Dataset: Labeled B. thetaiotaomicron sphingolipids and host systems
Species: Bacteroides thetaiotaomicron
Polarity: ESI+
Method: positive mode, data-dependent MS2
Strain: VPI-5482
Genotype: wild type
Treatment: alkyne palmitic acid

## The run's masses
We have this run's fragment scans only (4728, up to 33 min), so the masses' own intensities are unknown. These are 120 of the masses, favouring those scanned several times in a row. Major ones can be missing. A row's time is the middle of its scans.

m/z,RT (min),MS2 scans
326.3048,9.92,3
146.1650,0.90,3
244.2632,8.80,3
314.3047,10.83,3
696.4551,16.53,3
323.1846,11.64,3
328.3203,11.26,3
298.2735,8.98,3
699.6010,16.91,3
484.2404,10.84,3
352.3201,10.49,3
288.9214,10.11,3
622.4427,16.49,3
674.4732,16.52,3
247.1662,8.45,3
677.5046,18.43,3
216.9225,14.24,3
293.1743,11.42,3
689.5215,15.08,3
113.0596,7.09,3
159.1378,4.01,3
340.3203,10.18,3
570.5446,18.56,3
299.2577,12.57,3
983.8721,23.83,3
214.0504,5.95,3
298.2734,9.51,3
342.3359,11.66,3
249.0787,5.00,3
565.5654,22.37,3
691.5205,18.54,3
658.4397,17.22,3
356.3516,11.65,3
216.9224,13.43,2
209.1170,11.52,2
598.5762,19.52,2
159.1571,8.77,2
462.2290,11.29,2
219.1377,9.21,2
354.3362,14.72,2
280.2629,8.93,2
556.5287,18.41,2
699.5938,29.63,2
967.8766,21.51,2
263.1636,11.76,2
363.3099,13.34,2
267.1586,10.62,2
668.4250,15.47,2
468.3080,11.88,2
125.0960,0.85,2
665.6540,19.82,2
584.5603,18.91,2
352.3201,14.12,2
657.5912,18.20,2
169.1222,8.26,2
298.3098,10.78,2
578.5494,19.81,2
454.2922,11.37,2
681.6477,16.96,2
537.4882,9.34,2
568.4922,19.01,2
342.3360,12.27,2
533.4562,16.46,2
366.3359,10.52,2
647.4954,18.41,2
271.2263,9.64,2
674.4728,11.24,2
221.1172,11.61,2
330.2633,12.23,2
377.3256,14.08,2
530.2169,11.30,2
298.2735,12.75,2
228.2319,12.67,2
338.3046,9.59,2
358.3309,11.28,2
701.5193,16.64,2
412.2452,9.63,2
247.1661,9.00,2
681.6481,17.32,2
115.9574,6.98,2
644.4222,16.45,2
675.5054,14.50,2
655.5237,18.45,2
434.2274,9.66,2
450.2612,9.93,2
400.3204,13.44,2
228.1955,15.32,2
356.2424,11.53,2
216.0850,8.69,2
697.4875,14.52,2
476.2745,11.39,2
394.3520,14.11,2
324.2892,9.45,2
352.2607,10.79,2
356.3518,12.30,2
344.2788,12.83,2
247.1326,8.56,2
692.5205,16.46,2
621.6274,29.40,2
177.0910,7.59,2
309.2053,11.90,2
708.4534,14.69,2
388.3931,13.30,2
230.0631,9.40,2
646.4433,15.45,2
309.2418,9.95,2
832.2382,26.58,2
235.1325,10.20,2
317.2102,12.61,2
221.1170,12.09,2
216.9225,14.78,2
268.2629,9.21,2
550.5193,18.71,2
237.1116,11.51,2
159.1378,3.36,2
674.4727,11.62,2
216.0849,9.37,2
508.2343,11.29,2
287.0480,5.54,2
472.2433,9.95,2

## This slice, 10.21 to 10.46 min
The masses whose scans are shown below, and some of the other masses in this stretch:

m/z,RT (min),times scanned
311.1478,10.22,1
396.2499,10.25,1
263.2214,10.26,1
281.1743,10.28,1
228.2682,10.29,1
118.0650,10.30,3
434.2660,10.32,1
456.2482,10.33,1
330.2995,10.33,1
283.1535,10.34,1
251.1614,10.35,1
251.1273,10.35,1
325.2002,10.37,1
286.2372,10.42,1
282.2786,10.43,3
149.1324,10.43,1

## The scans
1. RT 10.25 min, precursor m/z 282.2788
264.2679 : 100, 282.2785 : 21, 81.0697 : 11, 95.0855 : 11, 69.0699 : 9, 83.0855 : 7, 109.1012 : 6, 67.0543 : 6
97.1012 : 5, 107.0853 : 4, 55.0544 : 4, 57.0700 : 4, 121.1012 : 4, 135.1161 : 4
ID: Likely formula C18H35NO ([M+H]+, ion C18H36NO+).
Peak assignments:
282.2785 C18H36NO+ precursor
264.2679 C18H34N+ loss of H2O
109.1012 C8H13+
97.1012 C7H13+
95.0855 C7H11+
83.0855 C6H11+
81.0697 C6H9+
69.0699 C5H9+
67.0543 C5H7+

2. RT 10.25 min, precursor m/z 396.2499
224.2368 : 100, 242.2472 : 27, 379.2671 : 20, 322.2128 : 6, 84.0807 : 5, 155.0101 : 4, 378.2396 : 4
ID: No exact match. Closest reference: LPE O-16:1 ([M+H]+ 438.2979), shifted by -42.0470 (-C3H6). Formula C18H38NO6P, [M+H]+. Probably C3H6 fewer (shorter chain); the site is not known. Treat the relationship as a lead only.
Peak assignments:
378.2396 C18H37NO5P+ loss of H2O
322.2128 C15H33NO4P+ loss of C3H6O2
242.2472 C15H32NO+
224.2368 C15H30N+
155.0101 C3H8O5P+
84.0807 C5H10N+

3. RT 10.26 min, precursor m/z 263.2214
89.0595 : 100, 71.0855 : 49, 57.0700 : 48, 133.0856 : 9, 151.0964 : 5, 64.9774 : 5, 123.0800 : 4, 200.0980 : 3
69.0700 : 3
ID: [M+H]+ of C14H30O4; best candidate, uncertain: 2-[2-(2-octoxyethoxy)ethoxy]ethanol, CCCCCCCCOCCOCCOCCO.
Possible structures for C14H30O4 [M+H]+ (probability):
2-[2-(2-octoxyethoxy)ethoxy]ethanol, CCCCCCCCOCCOCCOCCO: 0.69
2-[2-[2-(2-ethylhexoxy)ethoxy]ethoxy]ethanol, CCCCC(CC)COCCOCCOCCO: 0.04
not listed: 0.27
Peak assignments:
151.0964 C6H15O4+
71.0855 C5H11+
57.0700 C4H9+

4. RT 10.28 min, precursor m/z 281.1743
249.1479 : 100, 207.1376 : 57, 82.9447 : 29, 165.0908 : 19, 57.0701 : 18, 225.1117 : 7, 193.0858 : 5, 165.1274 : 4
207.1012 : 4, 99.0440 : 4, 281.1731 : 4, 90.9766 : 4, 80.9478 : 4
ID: Composition C16H25O4+; not identified further.
Peak assignments:
281.1731 C16H25O4+ precursor
249.1479 C15H21O3+ loss of CH4O
225.1117 C12H17O4+ loss of C4H8
207.1376 C13H19O2+ loss of C3H6O2
193.0858 C11H13O3+ loss of C5H12O
165.0908 C10H13O2+
57.0701 C4H9+

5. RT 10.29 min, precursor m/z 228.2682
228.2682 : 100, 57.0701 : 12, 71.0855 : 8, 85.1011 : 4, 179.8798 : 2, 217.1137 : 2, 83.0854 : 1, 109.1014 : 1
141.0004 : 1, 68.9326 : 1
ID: Composition C15H34N+; not identified further. Class: Organonitrogen compounds.
Peak assignments:
228.2682 C15H34N+ precursor
85.1011 C6H13+
83.0854 C6H11+
71.0855 C5H11+
57.0701 C4H9+

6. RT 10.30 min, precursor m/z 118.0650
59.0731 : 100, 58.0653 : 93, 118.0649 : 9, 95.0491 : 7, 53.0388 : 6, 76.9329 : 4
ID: Composition C8H8N+; not identified further.

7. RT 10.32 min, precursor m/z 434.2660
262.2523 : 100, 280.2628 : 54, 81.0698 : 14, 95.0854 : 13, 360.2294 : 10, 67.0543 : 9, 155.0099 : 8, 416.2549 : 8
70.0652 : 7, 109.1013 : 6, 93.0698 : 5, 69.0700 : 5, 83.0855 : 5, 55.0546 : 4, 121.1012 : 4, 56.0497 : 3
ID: Probably LPE O-16:3, C21H40NO6P, as [M+H]+.
Peak assignments:
416.2549 C21H39NO5P+ loss of H2O
360.2294 C18H35NO4P+ loss of C3H6O2
280.2628 C18H34NO+
262.2523 C18H32N+
155.0099 C3H8O5P+
109.1013 C8H13+
95.0854 C7H11+
93.0698 C7H9+
83.0855 C6H11+
81.0698 C6H9+
70.0652 C4H8N+
69.0700 C5H9+
67.0543 C5H7+
55.0546 C4H7+

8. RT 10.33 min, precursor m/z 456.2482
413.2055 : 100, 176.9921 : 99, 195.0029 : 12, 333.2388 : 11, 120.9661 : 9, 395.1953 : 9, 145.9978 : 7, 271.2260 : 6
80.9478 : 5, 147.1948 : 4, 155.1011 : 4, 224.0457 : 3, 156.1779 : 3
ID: Comes out with scan 7, and together they fit one molecule, C21H40NO6P, as [M+H]+ there and [M+Na]+ here. A weak lead: LPE O-16:3, C21H40NO6P, [M+Na]+. Another ion of the same compound would help confirm this.
Peak assignments:
413.2055 C19H35NaO6P+ loss of C2H5N
395.1953 C19H33NaO5P+ loss of C2H7NO
333.2388 C19H34NaO3+
271.2260 C16H31O3+
195.0029 C3H9NaO6P+
176.9921 C3H7NaO5P+
145.9978 C2H6NNaO3P+

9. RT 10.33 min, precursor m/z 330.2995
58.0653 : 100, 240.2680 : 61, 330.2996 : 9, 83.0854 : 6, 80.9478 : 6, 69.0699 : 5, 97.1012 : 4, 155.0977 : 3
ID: Ion formula probably C19H40NO3+.
Peak assignments:
330.2996 C19H40NO3+ precursor
240.2680 C16H34N+ loss of C3H6O3
83.0854 C6H11+
69.0699 C5H9+
58.0653 C3H8N+

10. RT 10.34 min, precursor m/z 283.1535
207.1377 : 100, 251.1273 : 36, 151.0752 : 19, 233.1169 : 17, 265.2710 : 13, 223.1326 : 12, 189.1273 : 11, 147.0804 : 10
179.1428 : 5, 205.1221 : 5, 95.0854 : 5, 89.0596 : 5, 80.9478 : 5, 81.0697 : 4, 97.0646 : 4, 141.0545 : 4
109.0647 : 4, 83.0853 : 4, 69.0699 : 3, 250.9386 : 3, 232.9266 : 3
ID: Likely formula C15H22O5 ([M+H]+, ion C15H23O5+).
Peak assignments:
251.1273 C14H19O4+ loss of CH4O
233.1169 C14H17O3+
223.1326 C13H19O3+ loss of C2H4O2
207.1377 C13H19O2+ loss of C2H4O3
205.1221 C13H17O2+ loss of C2H6O3
189.1273 C13H17O+ loss of C2H6O4
179.1428 C12H19O+
151.0752 C9H11O2+
147.0804 C10H11O+
97.0646 C6H9O+
95.0854 C7H11+
89.0596 C4H9O2+
81.0697 C6H9+

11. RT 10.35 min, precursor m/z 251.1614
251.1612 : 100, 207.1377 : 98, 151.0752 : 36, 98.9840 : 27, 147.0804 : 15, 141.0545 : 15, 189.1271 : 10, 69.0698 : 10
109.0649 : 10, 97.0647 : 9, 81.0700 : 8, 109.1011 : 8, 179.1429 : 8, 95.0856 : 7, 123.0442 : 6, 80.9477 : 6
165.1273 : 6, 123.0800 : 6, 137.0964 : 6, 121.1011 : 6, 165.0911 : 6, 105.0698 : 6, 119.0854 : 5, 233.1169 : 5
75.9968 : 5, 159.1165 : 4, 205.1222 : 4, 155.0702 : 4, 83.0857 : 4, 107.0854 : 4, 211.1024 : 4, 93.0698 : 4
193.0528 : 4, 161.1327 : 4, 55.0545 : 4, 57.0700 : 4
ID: Small ions: 109.1011 C8H13+, 97.0647 C6H9O+, 95.0856 C7H11+, 81.0700 C6H9+, 69.0698 C5H9+.

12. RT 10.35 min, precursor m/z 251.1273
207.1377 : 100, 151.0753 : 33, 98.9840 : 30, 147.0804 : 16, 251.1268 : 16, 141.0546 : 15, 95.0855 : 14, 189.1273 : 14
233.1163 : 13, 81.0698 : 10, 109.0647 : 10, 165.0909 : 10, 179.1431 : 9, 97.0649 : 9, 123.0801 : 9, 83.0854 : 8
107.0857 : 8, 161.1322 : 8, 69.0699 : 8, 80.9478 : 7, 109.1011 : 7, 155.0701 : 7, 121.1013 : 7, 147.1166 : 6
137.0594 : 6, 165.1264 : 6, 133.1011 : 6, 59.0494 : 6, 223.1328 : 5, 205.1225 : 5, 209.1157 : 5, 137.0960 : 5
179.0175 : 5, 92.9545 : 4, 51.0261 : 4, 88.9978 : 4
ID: Composition C14H19O4+; not identified further.
Peak assignments:
251.1268 C14H19O4+ precursor
233.1163 C14H17O3+ loss of H2O
223.1328 C13H19O3+ loss of CO
207.1377 C13H19O2+ loss of CO2
205.1225 C13H17O2+ loss of CH2O2
189.1273 C13H17O+ loss of CH2O3
179.1431 C12H19O+ loss of C2O3
165.1264 C11H17O+ loss of C3H2O3
165.0909 C10H13O2+ loss of C4H6O2
161.1322 C12H17+ loss of C2H2O4
155.0701 C8H11O3+ loss of C6H8O
151.0753 C9H11O2+
147.1166 C11H15+
147.0804 C10H11O+
141.0546 C7H9O3+
137.0960 C9H13O+
137.0594 C8H9O2+
133.1011 C10H13+
123.0801 C8H11O+
121.1013 C9H13+
109.1011 C8H13+
109.0647 C7H9O+
107.0857 C8H11+
97.0649 C6H9O+
95.0855 C7H11+
83.0854 C6H11+
81.0698 C6H9+
69.0699 C5H9+
59.0494 C3H7O+

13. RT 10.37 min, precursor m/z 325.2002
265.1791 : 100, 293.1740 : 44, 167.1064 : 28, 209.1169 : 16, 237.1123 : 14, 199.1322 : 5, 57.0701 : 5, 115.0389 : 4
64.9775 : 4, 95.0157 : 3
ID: Likely formula C18H28O5 ([M+H]+, ion C18H29O5+).
Peak assignments:
293.1740 C17H25O4+ loss of CH4O
265.1791 C16H25O3+ loss of C2H4O2
237.1123 C13H17O4+ loss of C5H12O
209.1169 C12H17O3+
199.1322 C11H19O3+
167.1064 C10H15O2+
115.0389 C5H7O3+
57.0701 C4H9+

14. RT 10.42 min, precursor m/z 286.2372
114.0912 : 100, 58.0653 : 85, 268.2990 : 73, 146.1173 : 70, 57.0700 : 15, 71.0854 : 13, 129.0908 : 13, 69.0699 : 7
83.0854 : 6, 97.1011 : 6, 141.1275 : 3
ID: Likely formula C16H31NO3 ([M+H]+, ion C16H32NO3+).
Peak assignments:
146.1173 C7H16NO2+
129.0908 C7H13O2+
114.0912 C6H12NO+
97.1011 C7H13+
83.0854 C6H11+
71.0854 C5H11+
69.0699 C5H9+
58.0653 C3H8N+
57.0700 C4H9+

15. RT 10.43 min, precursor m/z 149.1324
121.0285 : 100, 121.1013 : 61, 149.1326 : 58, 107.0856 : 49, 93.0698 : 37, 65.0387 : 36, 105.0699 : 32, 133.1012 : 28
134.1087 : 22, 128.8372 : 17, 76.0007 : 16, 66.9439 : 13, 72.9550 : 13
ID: Composition C11H17+; not identified further.
Possible structures for C11H18O [M+H-H2O]+ (probability):
2-(4-methylcyclohex-3-en-1-yl)but-3-en-2-ol, C=CC(C)(O)C1CC=C(C)CC1: 0.12
3-[(1S)-4-methylcyclohex-3-en-1-yl]but-2-en-1-ol, CC1=CCC(C(C)=CCO)CC1: 0.07
C=CC(C)=CCCC(C)(O)C=C (in silico): 0.07
2,4-Undecadienal, CCCCCCC=CC=CC=O: 0.06
not listed: 0.68
Peak assignments:
149.1326 C11H17+ precursor
134.1087 C10H14+•
133.1012 C10H13+ loss of CH4
121.1013 C9H13+ loss of C2H4
107.0856 C8H11+ loss of C3H6
105.0699 C8H9+ loss of C3H8
93.0698 C7H9+ loss of C4H8
65.0387 C5H5+ loss of C6H12

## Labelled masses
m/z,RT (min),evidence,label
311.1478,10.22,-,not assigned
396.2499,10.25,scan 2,probably C18H38NO6P [M+H]+
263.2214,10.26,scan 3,"tentatively 2-[2-(2-octoxyethoxy)ethoxy]ethanol, C14H30O4 [M+H]+, usually a lab contaminant"
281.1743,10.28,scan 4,C16H25O4+
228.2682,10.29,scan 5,C15H34N+
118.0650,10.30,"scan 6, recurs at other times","probably C8H8N+ (perhaps background, or a peak's tail)"
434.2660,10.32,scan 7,"likely LPE O-16:3, C21H40NO6P [M+H]+"
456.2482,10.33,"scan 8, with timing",probably [M+Na]+ of the molecule that gives 434.2660 (likely LPE O-16:3)
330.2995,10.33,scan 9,tentatively C19H40NO3+
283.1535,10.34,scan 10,probably C15H22O5 [M+H]+
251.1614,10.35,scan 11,not assigned
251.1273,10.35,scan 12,C14H19O4+
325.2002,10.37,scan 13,probably C18H28O5 [M+H]+
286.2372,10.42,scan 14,probably C16H31NO3 [M+H]+
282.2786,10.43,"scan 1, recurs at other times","probably C18H35NO [M+H]+ (perhaps background, or a peak's tail)"
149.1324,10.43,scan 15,C11H17+

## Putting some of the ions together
- At 10.32 min, 2 masses probably come from one molecule, likely LPE O-16:3 (C21H40NO6P): 434.2660 [M+H]+ and 456.2482 [M+Na]+.